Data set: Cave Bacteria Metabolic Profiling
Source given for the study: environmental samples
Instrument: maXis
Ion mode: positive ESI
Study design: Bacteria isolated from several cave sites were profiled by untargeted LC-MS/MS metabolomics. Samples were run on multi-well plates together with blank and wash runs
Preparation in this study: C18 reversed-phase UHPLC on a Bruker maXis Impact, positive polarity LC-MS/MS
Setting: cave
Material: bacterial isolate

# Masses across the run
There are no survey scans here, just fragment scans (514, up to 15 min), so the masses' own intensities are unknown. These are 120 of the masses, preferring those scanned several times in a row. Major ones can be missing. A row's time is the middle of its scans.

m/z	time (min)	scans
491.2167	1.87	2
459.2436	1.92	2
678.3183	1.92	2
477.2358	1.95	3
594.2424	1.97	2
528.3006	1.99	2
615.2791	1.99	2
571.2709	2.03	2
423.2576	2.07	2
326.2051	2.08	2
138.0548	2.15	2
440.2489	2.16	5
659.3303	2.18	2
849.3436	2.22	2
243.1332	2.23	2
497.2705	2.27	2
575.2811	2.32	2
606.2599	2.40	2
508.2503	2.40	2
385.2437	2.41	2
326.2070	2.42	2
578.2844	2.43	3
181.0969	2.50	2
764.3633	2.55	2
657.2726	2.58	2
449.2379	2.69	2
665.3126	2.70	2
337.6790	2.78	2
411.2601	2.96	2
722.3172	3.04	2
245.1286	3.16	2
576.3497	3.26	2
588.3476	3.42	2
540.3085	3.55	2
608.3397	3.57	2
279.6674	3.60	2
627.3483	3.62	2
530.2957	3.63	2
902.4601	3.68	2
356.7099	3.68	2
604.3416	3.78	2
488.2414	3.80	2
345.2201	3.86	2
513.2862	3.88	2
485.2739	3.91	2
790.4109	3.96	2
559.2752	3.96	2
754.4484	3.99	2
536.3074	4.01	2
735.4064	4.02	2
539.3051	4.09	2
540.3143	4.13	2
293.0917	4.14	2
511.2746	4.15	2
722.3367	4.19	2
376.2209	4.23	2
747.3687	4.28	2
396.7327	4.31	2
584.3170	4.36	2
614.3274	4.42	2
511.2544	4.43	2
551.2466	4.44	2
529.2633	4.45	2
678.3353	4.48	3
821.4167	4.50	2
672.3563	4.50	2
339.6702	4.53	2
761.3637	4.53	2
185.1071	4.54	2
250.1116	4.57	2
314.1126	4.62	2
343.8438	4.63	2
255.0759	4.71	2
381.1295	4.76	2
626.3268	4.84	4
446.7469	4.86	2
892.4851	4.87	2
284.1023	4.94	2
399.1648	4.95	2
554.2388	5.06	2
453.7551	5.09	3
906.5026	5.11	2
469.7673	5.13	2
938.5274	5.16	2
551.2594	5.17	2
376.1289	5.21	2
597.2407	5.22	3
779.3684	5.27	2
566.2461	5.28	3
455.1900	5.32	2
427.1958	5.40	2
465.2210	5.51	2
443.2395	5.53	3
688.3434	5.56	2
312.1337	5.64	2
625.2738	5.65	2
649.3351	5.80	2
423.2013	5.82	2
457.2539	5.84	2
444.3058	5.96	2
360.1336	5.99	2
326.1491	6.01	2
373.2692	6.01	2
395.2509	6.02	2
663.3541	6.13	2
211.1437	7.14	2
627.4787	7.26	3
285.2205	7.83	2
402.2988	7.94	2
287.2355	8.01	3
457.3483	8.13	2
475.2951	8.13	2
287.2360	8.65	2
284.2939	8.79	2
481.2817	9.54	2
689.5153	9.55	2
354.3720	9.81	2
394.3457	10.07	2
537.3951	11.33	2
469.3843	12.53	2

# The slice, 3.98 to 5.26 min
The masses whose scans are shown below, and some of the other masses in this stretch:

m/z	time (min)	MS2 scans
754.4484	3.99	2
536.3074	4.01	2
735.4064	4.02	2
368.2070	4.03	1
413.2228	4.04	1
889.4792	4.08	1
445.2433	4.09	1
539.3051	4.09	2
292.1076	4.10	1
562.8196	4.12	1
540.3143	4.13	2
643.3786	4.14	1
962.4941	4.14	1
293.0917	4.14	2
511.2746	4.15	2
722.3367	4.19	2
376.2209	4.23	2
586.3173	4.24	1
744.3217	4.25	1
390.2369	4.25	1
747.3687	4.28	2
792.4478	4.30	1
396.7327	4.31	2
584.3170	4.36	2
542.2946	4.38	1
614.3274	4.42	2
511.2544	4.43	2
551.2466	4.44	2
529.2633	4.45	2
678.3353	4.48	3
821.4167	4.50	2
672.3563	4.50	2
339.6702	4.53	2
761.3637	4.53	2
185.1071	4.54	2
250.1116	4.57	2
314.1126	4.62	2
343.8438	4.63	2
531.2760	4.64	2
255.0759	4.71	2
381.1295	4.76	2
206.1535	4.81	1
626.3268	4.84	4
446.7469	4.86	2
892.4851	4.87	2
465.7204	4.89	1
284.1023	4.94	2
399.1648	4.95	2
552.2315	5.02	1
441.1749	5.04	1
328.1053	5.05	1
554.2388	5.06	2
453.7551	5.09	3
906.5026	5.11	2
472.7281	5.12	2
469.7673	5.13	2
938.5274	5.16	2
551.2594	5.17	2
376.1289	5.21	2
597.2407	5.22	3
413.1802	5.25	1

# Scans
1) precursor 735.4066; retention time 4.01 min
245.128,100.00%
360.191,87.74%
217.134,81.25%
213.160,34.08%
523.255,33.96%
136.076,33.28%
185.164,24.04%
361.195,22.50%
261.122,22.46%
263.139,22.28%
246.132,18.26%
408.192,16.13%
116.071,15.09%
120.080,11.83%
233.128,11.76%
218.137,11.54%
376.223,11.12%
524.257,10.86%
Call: Tentatively CC(C)CC(N)C(=O)NC(C(=O)NC(Cc1ccc(O)cc1)C(=O)N1CCCC1C(=O)NC(Cc1ccccc1)C(=O)N1CCCC1C(=O)O)C(C)C or a related isomer (C39H54N6O8, [M+H]+).
Possible structures for C39H54N6O8 [M+H]+ (probability):
- 0.38 CC(C)CC(N)C(=O)NC(C(=O)NC(Cc1ccc(O)cc1)C(=O)N1CCCC1C(=O)NC(Cc1ccccc1)C(=O)N1CCCC1C(=O)O)C(C)C
- 0.03 CCC(C)C(NC(=O)C(N)C(C)C)C(=O)NC(Cc1ccc(O)cc1)C(=O)N1CCCC1C(=O)NC(Cc1ccccc1)C(=O)N1CCCC1C(=O)O (in silico)
- 0.59 something else
Peaks:
- 263.139 = C14H19N2O3+
- 245.128 = C14H17N2O2+
- 233.128 = C13H17N2O2+
- 217.134 = C13H17N2O+
- 213.160 = C11H21N2O2+
- 185.164 = C10H21N2O+
- 136.076 = C8H10NO+
- 120.080 = C8H10N+
- 116.071 = C5H10NO2+

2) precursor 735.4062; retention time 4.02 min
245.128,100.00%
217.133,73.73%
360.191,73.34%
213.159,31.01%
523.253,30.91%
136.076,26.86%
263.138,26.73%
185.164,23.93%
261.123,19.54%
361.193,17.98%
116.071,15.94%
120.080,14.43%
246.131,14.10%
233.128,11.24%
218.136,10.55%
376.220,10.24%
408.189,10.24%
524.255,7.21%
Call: Tentatively CC(C)CC(N)C(=O)NC(C(=O)NC(Cc1ccc(O)cc1)C(=O)N1CCCC1C(=O)NC(Cc1ccccc1)C(=O)N1CCCC1C(=O)O)C(C)C or a related isomer (C39H54N6O8, [M+H]+). Class: Polypeptides.
Possible structures for C39H54N6O8 [M+H]+ (probability):
- 0.38 CC(C)CC(N)C(=O)NC(C(=O)NC(Cc1ccc(O)cc1)C(=O)N1CCCC1C(=O)NC(Cc1ccccc1)C(=O)N1CCCC1C(=O)O)C(C)C
- 0.03 CCC(C)C(NC(=O)C(N)C(C)C)C(=O)NC(Cc1ccc(O)cc1)C(=O)N1CCCC1C(=O)NC(Cc1ccccc1)C(=O)N1CCCC1C(=O)O (in silico)
- 0.59 something else
Peaks:
- 261.123 = C14H17N2O3+
- 245.128 = C14H17N2O2+
- 233.128 = C13H17N2O2+
- 217.133 = C13H17N2O+
- 213.159 = C11H21N2O2+
- 185.164 = C10H21N2O+
- 136.076 = C8H10NO+
- 120.080 = C8H10N+
- 116.071 = C5H10NO2+

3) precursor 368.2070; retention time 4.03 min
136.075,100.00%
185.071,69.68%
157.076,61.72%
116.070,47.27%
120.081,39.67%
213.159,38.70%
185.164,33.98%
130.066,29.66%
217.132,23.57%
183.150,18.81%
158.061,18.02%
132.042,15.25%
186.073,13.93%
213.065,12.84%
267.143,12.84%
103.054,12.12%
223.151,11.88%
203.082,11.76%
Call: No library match. Formula: undetermined. By mass alone: 116.070 C5H10NO2+.

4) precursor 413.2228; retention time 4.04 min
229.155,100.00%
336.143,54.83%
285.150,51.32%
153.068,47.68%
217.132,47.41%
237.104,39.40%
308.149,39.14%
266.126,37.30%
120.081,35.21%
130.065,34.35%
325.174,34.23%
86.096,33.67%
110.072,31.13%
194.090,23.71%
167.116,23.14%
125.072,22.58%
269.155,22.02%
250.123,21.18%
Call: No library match. Formula: undetermined. By mass alone: 86.096 C5H12N+. Often a marker: 86.096 (leucine or isoleucine immonium); isomers are possible.

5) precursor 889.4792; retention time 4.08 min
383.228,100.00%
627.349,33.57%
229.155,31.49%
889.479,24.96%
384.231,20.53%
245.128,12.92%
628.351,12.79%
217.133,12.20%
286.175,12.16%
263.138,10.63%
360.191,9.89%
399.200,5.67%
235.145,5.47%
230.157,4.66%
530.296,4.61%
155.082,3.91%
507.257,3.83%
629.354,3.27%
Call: Tentatively CCC(C)C(NC(=O)C1CCCN1C(=O)CNC(=O)C1CCCN1C(=O)C(Cc1ccccc1)NC(=O)C1CCCN1C(=O)C(Cc1ccc(O)cc1)NC(=O)C(N)C(C)C)C(=O)O or a related isomer (C46H64N8O10, [M+H]+). Class: Carboxylic acids and derivatives.
Possible structures for C46H64N8O10 [M+H]+ (probability):
- 0.38 CCC(C)C(NC(=O)C1CCCN1C(=O)CNC(=O)C1CCCN1C(=O)C(Cc1ccccc1)NC(=O)C1CCCN1C(=O)C(Cc1ccc(O)cc1)NC(=O)C(N)C(C)C)C(=O)O
- 0.62 something else
Peaks:
- 889.479 = C46H65N8O10+ (precursor)
- 235.145 = C13H19N2O2+
- 217.133 = C13H17N2O+

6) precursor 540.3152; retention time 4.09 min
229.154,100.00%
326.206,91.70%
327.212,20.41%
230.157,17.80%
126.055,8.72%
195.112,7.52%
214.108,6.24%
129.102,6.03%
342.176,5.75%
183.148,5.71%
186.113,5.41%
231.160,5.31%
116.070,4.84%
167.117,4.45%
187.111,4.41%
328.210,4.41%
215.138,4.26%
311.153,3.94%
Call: Tentative composition C26H43N4O8+. The selected precursor is its M+1 isotope peak.

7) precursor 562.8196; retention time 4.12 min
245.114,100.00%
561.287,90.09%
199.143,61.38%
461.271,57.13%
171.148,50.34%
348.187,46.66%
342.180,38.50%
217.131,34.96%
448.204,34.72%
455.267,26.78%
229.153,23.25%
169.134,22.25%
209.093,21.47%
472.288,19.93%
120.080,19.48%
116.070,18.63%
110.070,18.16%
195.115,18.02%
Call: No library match. Formula: undetermined. By mass alone: 116.070 C5H10NO2+.

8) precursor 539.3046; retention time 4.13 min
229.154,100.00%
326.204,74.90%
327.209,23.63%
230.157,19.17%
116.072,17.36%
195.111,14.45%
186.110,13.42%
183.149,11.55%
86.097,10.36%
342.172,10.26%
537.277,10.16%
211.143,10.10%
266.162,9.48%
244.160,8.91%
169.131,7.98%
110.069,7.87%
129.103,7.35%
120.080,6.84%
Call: Likely formula C26H42N4O8 ([M+H]+, ion C26H43N4O8+). A better scan would help confirm this.
Peaks:
- 266.162 = C11H24NO6+
- 229.154 = C11H21N2O3+
- 211.143 = C11H19N2O2+
- 183.149 = C10H19N2O+
- 129.103 = C6H13N2O+
- 120.080 = C8H10N+
- 116.072 = C5H10NO2+
- 110.069 = C5H8N3+
- 86.097 = C5H12N+

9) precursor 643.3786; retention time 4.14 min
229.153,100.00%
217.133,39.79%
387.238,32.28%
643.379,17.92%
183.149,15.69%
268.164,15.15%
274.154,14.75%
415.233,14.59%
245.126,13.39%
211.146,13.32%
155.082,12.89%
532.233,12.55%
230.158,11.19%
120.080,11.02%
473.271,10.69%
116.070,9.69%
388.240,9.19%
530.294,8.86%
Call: Likely formula C33H50N6O7 ([M+H]+, ion C33H51N6O7+).
Peaks:
- 643.379 = C33H51N6O7+ (precursor)
- 530.294 = C27H40N5O6+
- 229.153 = C11H21N2O3+
- 217.133 = C13H17N2O+
- 183.149 = C10H19N2O+
- 155.082 = C7H11N2O2+
- 120.080 = C8H10N+
- 116.070 = C5H10NO2+

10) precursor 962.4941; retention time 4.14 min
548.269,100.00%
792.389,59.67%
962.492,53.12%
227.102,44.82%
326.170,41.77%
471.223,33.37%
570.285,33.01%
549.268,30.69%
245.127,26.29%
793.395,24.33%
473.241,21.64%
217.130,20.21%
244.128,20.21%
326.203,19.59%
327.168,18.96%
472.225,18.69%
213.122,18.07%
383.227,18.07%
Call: Likely formula C48H67N9O12 ([M+H]+, ion C48H68N9O12+).
Possible structures for C48H67N9O12 [M+H]+ (probability):
- 0.14 CC(NC(=O)C(N)C(C)C)C(=O)N1CCCC1C(=O)NC(Cc1ccccc1)C(=O)N1CCCC1C(=O)NC(CCC(=O)O)C(=O)NC(C(=O)NC(Cc1ccccc1)C(=O)NCC(=O)O)C(C)C (in silico)
- 0.86 something else
Peaks:
- 962.492 = C48H68N9O12+ (precursor)
- 217.130 = C8H17N4O3+

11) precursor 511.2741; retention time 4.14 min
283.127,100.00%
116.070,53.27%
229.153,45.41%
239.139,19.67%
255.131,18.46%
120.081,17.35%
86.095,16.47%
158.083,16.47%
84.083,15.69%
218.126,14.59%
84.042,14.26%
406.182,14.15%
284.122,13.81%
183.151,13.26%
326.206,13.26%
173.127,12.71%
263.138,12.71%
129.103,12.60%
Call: Tentative composition C24H39N4O8+. A better scan would help confirm this.
Peaks:
- 406.182 = C21H28NO7+
- 326.206 = C16H28N3O4+
- 255.131 = C7H19N4O6+
- 239.139 = C12H19N2O3+
- 229.153 = C11H21N2O3+
- 183.151 = C10H19N2O+
- 173.127 = C8H17N2O2+
- 158.083 = C7H12NO3+
- 129.103 = C6H13N2O+
- 120.081 = C8H10N+
- 116.070 = C5H10NO2+
- 86.095 = C5H12N+

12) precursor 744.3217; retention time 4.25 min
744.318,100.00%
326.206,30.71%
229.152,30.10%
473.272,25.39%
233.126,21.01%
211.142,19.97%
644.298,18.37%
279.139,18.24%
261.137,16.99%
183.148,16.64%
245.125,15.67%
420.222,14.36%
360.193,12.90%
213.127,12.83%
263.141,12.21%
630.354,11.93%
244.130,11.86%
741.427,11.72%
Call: Likely formula C37H47N5O10 ([M+Na]+, ion C37H47N5NaO10+). This ion alone may not settle the call.

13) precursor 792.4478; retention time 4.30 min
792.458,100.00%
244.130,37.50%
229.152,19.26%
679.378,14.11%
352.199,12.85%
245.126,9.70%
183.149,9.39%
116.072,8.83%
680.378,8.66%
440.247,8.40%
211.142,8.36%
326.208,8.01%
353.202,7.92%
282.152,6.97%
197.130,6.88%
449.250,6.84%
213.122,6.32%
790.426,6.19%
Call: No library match. Formula: undetermined. By mass alone: 116.072 C5H10NO2+.

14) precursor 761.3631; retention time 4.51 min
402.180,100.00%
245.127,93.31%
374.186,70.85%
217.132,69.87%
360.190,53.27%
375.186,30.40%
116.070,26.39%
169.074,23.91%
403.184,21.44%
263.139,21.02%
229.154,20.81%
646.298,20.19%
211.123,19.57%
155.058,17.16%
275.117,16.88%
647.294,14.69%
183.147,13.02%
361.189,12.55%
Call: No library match. Formula: undetermined. By mass alone: 116.070 C5H10NO2+.

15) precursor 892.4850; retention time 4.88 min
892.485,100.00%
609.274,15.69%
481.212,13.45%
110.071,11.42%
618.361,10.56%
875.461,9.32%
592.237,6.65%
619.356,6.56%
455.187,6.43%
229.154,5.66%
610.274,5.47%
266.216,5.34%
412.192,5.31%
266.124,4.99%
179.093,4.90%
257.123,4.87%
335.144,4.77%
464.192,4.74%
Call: Tentative composition C40H66N11O12+.
Possible structures for C40H65N11O12 [M+H]+ (probability):
- 0.15 CCCCCCCCCCCC(=O)NC(C(=O)NCC(=O)NC(C)C(=O)NC1COC(=O)C(CCC(N)=O)NC(=O)C(CCC(N)=O)NC(=O)C(Cc2cnc[nH]2)NC1=O)C(C)O
- 0.12 CC(C)CCCCCCCCC(=O)NC(C(=O)NCC(=O)NC(C)C(=O)NC1COC(=O)C(CCC(N)=O)NC(=O)C(CCC(N)=O)NC(=O)C(Cc2cnc[nH]2)NC1=O)C(C)O
- 0.05 Kurstakin 3, CC(C)CCCCCCCCC(=O)NC(C(=O)NCC(=O)NC(C)C(=O)NC1COC(=O)C(CCC(N)=O)NC(=O)C(CCC(N)=O)NC(=O)C(Cc2ncc[nH]2)NC1=O)C(C)O
- 0.04 Kurstakin 2, CCCCCCCCCCCC(=O)NC(C(=O)NCC(=O)NC(C)C(=O)NC1COC(=O)C(CCC(N)=O)NC(=O)C(CCC(N)=O)NC(=O)C(Cc2ncc[nH]2)NC1=O)C(C)O
- 0.64 something else
Peaks:
- 892.485 = C40H66N11O12+ (precursor)
- 875.461 = C40H63N10O12+ loss of NH3
- 110.071 = C5H8N3+

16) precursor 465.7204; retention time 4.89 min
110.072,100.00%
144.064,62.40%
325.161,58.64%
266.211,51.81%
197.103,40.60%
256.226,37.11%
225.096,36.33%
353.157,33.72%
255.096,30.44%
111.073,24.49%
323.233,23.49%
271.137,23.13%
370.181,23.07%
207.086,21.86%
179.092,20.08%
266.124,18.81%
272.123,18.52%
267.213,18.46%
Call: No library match. Formula: undetermined.

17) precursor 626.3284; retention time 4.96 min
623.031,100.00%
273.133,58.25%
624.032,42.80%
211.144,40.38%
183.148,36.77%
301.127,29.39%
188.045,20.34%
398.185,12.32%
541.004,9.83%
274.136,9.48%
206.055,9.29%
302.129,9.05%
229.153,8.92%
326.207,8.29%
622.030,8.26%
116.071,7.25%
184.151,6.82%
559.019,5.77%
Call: Likely formula C31H43N7O7 ([M+H]+, ion C31H44N7O7+).
Peaks:
- 398.185 = C20H24N5O4+
- 229.153 = C11H21N2O3+
- 211.144 = C11H19N2O2+
- 188.045 = C9H6N3O2+
- 116.071 = C5H10NO2+

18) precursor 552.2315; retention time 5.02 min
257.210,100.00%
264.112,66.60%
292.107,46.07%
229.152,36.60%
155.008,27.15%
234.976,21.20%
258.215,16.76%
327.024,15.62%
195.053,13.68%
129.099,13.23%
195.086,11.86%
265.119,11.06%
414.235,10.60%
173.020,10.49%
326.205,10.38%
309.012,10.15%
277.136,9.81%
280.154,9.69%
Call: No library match. Formula: undetermined.

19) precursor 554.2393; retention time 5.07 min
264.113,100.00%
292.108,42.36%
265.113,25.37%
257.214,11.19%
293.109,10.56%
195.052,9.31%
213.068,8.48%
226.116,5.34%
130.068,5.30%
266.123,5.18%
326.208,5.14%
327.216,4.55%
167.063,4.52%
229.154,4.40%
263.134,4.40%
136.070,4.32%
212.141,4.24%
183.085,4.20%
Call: Tentative composition C31H32N5O5+.
Peaks:
- 266.123 = C11H16N5O3+
- 264.113 = C16H14N3O+
- 263.134 = C9H19N4O5+
- 229.154 = C11H21N2O3+
- 195.052 = C7H7N4O3+
- 136.070 = C3H10N3O3+

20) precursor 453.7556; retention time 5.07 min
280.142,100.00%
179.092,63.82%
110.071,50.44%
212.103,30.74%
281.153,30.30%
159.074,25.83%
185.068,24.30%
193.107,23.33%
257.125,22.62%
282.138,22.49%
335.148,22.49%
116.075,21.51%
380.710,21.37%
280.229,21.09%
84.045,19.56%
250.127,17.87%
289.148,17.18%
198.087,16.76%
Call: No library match. Formula: undetermined.

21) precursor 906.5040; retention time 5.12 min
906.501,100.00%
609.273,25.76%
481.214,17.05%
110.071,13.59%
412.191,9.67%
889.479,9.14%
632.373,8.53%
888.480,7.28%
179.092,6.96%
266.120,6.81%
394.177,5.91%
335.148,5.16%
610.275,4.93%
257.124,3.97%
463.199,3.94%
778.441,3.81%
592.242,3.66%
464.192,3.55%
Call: Tentatively CC(C)CCCCCCCCCC(=O)NC(C(=O)NCC(=O)NC(C)C(=O)NC1COC(=O)C(CCC(N)=O)NC(=O)C(CCC(N)=O)NC(=O)C(Cc2cnc[nH]2)NC1=O)C(C)O or a related isomer (C41H67N11O12, [M+H]+). Class: Peptidomimetics.
Peaks:
- 906.501 = C41H68N11O12+ (precursor)
- 889.479 = C41H65N10O12+ loss of NH3
- 110.071 = C5H8N3+

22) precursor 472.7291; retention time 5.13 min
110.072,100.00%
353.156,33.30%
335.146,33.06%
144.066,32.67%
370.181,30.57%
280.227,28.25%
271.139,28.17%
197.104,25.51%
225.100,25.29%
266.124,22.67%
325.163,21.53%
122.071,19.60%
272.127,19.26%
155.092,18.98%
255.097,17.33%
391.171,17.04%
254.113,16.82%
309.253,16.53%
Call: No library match. Formula: undetermined.

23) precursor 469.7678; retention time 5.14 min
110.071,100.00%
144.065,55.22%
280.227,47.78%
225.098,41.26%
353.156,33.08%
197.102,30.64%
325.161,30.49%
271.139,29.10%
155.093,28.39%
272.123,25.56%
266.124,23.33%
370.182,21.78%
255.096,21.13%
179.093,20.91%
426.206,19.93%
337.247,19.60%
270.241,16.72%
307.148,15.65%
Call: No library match. Formula: undetermined.

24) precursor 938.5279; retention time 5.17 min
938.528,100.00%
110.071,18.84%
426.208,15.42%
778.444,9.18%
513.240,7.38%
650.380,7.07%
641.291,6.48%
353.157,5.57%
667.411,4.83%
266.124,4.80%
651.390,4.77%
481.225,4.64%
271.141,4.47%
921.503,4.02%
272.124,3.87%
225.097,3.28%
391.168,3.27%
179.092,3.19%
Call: Likely formula C42H71N11O13 ([M+H]+, ion C42H72N11O13+). Class: Polypeptides.
Possible structures for C42H71N11O13 [M+H]+ (probability):
- 0.10 CCCCCCCCCCCCCC(=O)NC(CO)C(=O)NCC(=O)NC(C)C(=O)NC(CO)C(=O)NC(Cc1cnc[nH]1)C(=O)NC(CCC(N)=O)C(=O)NC(CCC(N)=O)C(=O)OC (in silico)
- 0.90 something else
Peaks:
- 938.528 = C42H72N11O13+ (precursor)
- 921.503 = C42H69N10O13+ loss of NH3
- 110.071 = C5H8N3+

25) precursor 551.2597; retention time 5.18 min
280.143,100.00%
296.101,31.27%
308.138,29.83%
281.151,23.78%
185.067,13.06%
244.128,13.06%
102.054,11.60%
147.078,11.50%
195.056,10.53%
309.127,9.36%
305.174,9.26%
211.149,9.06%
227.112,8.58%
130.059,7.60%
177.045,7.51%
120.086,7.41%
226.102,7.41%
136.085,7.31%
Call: Likely formula C28H34N6O6 ([M+H]+, ion C28H35N6O6+). Class: Carboxylic acids and derivatives. A better scan would help confirm this.
Peaks:
- 226.102 = C6H16N3O6+
- 211.149 = C16H19+
- 195.056 = C12H7N2O+
- 185.067 = C6H9N4O3+
- 147.078 = C5H11N2O3+

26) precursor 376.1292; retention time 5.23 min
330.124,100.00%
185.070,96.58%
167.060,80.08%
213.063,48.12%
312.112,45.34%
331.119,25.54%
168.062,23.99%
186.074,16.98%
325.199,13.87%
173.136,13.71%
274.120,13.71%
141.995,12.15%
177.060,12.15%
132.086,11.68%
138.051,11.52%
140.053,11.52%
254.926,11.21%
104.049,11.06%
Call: Tentative composition C21H18N3O4+.
Peaks:
- 330.124 = C20H16N3O2+ loss of CH2O2
- 312.112 = C20H14N3O+ loss of CH2O2 + H2O
- 185.070 = C11H9N2O+
- 167.060 = C11H7N2+
- 104.049 = C7H6N+

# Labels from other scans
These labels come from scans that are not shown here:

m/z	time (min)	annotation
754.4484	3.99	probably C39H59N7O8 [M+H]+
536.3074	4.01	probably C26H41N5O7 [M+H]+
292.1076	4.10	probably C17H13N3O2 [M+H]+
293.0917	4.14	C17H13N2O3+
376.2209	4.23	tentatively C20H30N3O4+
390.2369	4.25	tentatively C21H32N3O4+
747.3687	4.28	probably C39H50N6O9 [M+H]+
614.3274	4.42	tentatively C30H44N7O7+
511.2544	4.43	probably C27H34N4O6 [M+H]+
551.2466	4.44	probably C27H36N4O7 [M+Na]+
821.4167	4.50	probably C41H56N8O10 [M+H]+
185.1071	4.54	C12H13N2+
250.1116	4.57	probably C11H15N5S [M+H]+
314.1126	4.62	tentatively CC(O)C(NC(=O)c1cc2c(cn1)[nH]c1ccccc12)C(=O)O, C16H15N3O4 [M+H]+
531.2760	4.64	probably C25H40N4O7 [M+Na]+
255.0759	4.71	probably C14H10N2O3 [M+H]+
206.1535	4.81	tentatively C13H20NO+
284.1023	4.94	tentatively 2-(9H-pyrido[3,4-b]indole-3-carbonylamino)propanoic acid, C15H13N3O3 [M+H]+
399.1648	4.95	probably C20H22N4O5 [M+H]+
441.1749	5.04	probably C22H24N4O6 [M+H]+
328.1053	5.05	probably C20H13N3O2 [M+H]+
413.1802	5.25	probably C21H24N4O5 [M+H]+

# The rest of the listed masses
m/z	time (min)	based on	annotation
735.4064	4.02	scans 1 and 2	tentatively CC(C)CC(N)C(=O)NC(C(=O)NC(Cc1ccc(O)cc1)C(=O)N1CCCC1C(=O)NC(Cc1ccccc1)C(=O)N1CCCC1C(=O)O)C(C)C or an isomer, C39H54N6O8 [M+H]+
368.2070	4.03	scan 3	unassigned
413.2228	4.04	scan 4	unassigned
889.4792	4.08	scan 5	tentatively CCC(C)C(NC(=O)C1CCCN1C(=O)CNC(=O)C1CCCN1C(=O)C(Cc1ccccc1)NC(=O)C1CCCN1C(=O)C(Cc1ccc(O)cc1)NC(=O)C(N)C(C)C)C(=O)O or an isomer, C46H64N8O10 [M+H]+
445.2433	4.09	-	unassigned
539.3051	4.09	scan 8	probably C26H42N4O8 [M+H]+
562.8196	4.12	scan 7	unassigned
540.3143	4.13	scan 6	perhaps an isotope peak of C26H43N4O8+
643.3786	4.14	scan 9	probably C33H50N6O7 [M+H]+
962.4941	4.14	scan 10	probably C48H67N9O12 [M+H]+
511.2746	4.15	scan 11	tentatively C24H39N4O8+
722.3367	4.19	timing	probably [M+H]+ of the molecule that gives 744.3217 (C37H47N5O10)
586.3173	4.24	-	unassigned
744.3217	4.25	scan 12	probably C37H47N5O10 [M+Na]+
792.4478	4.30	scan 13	unassigned
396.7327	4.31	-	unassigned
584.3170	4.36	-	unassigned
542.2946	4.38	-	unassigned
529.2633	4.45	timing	probably [M+H]+ of the molecule that gives 551.2466 (C27H36N4O7)
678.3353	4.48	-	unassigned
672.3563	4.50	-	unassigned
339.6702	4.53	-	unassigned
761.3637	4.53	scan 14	unassigned
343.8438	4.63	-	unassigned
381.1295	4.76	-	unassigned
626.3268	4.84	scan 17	probably C31H43N7O7 [M+H]+
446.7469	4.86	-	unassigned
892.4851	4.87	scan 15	tentatively C40H66N11O12+
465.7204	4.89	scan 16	unassigned
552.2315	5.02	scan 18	unassigned
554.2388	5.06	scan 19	tentatively C31H32N5O5+
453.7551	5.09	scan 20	unassigned
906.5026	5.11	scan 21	tentatively CC(C)CCCCCCCCCC(=O)NC(C(=O)NCC(=O)NC(C)C(=O)NC1COC(=O)C(CCC(N)=O)NC(=O)C(CCC(N)=O)NC(=O)C(Cc2cnc[nH]2)NC1=O)C(C)O or an isomer, C41H67N11O12 [M+H]+
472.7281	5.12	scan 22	unassigned
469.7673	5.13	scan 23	unassigned
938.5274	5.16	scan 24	probably C42H71N11O13 [M+H]+
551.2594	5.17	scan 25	probably C28H34N6O6 [M+H]+
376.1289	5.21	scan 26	tentatively C21H18N3O4+
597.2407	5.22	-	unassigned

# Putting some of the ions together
- At 4.25 min, 2 masses probably come from one molecule, C37H47N5O10: 744.3217 [M+Na]+ and 722.3367 [M+H]+.
- At 4.44 min, 2 masses probably come from one molecule, C27H36N4O7: 551.2466 [M+Na]+ and 529.2633 [M+H]+.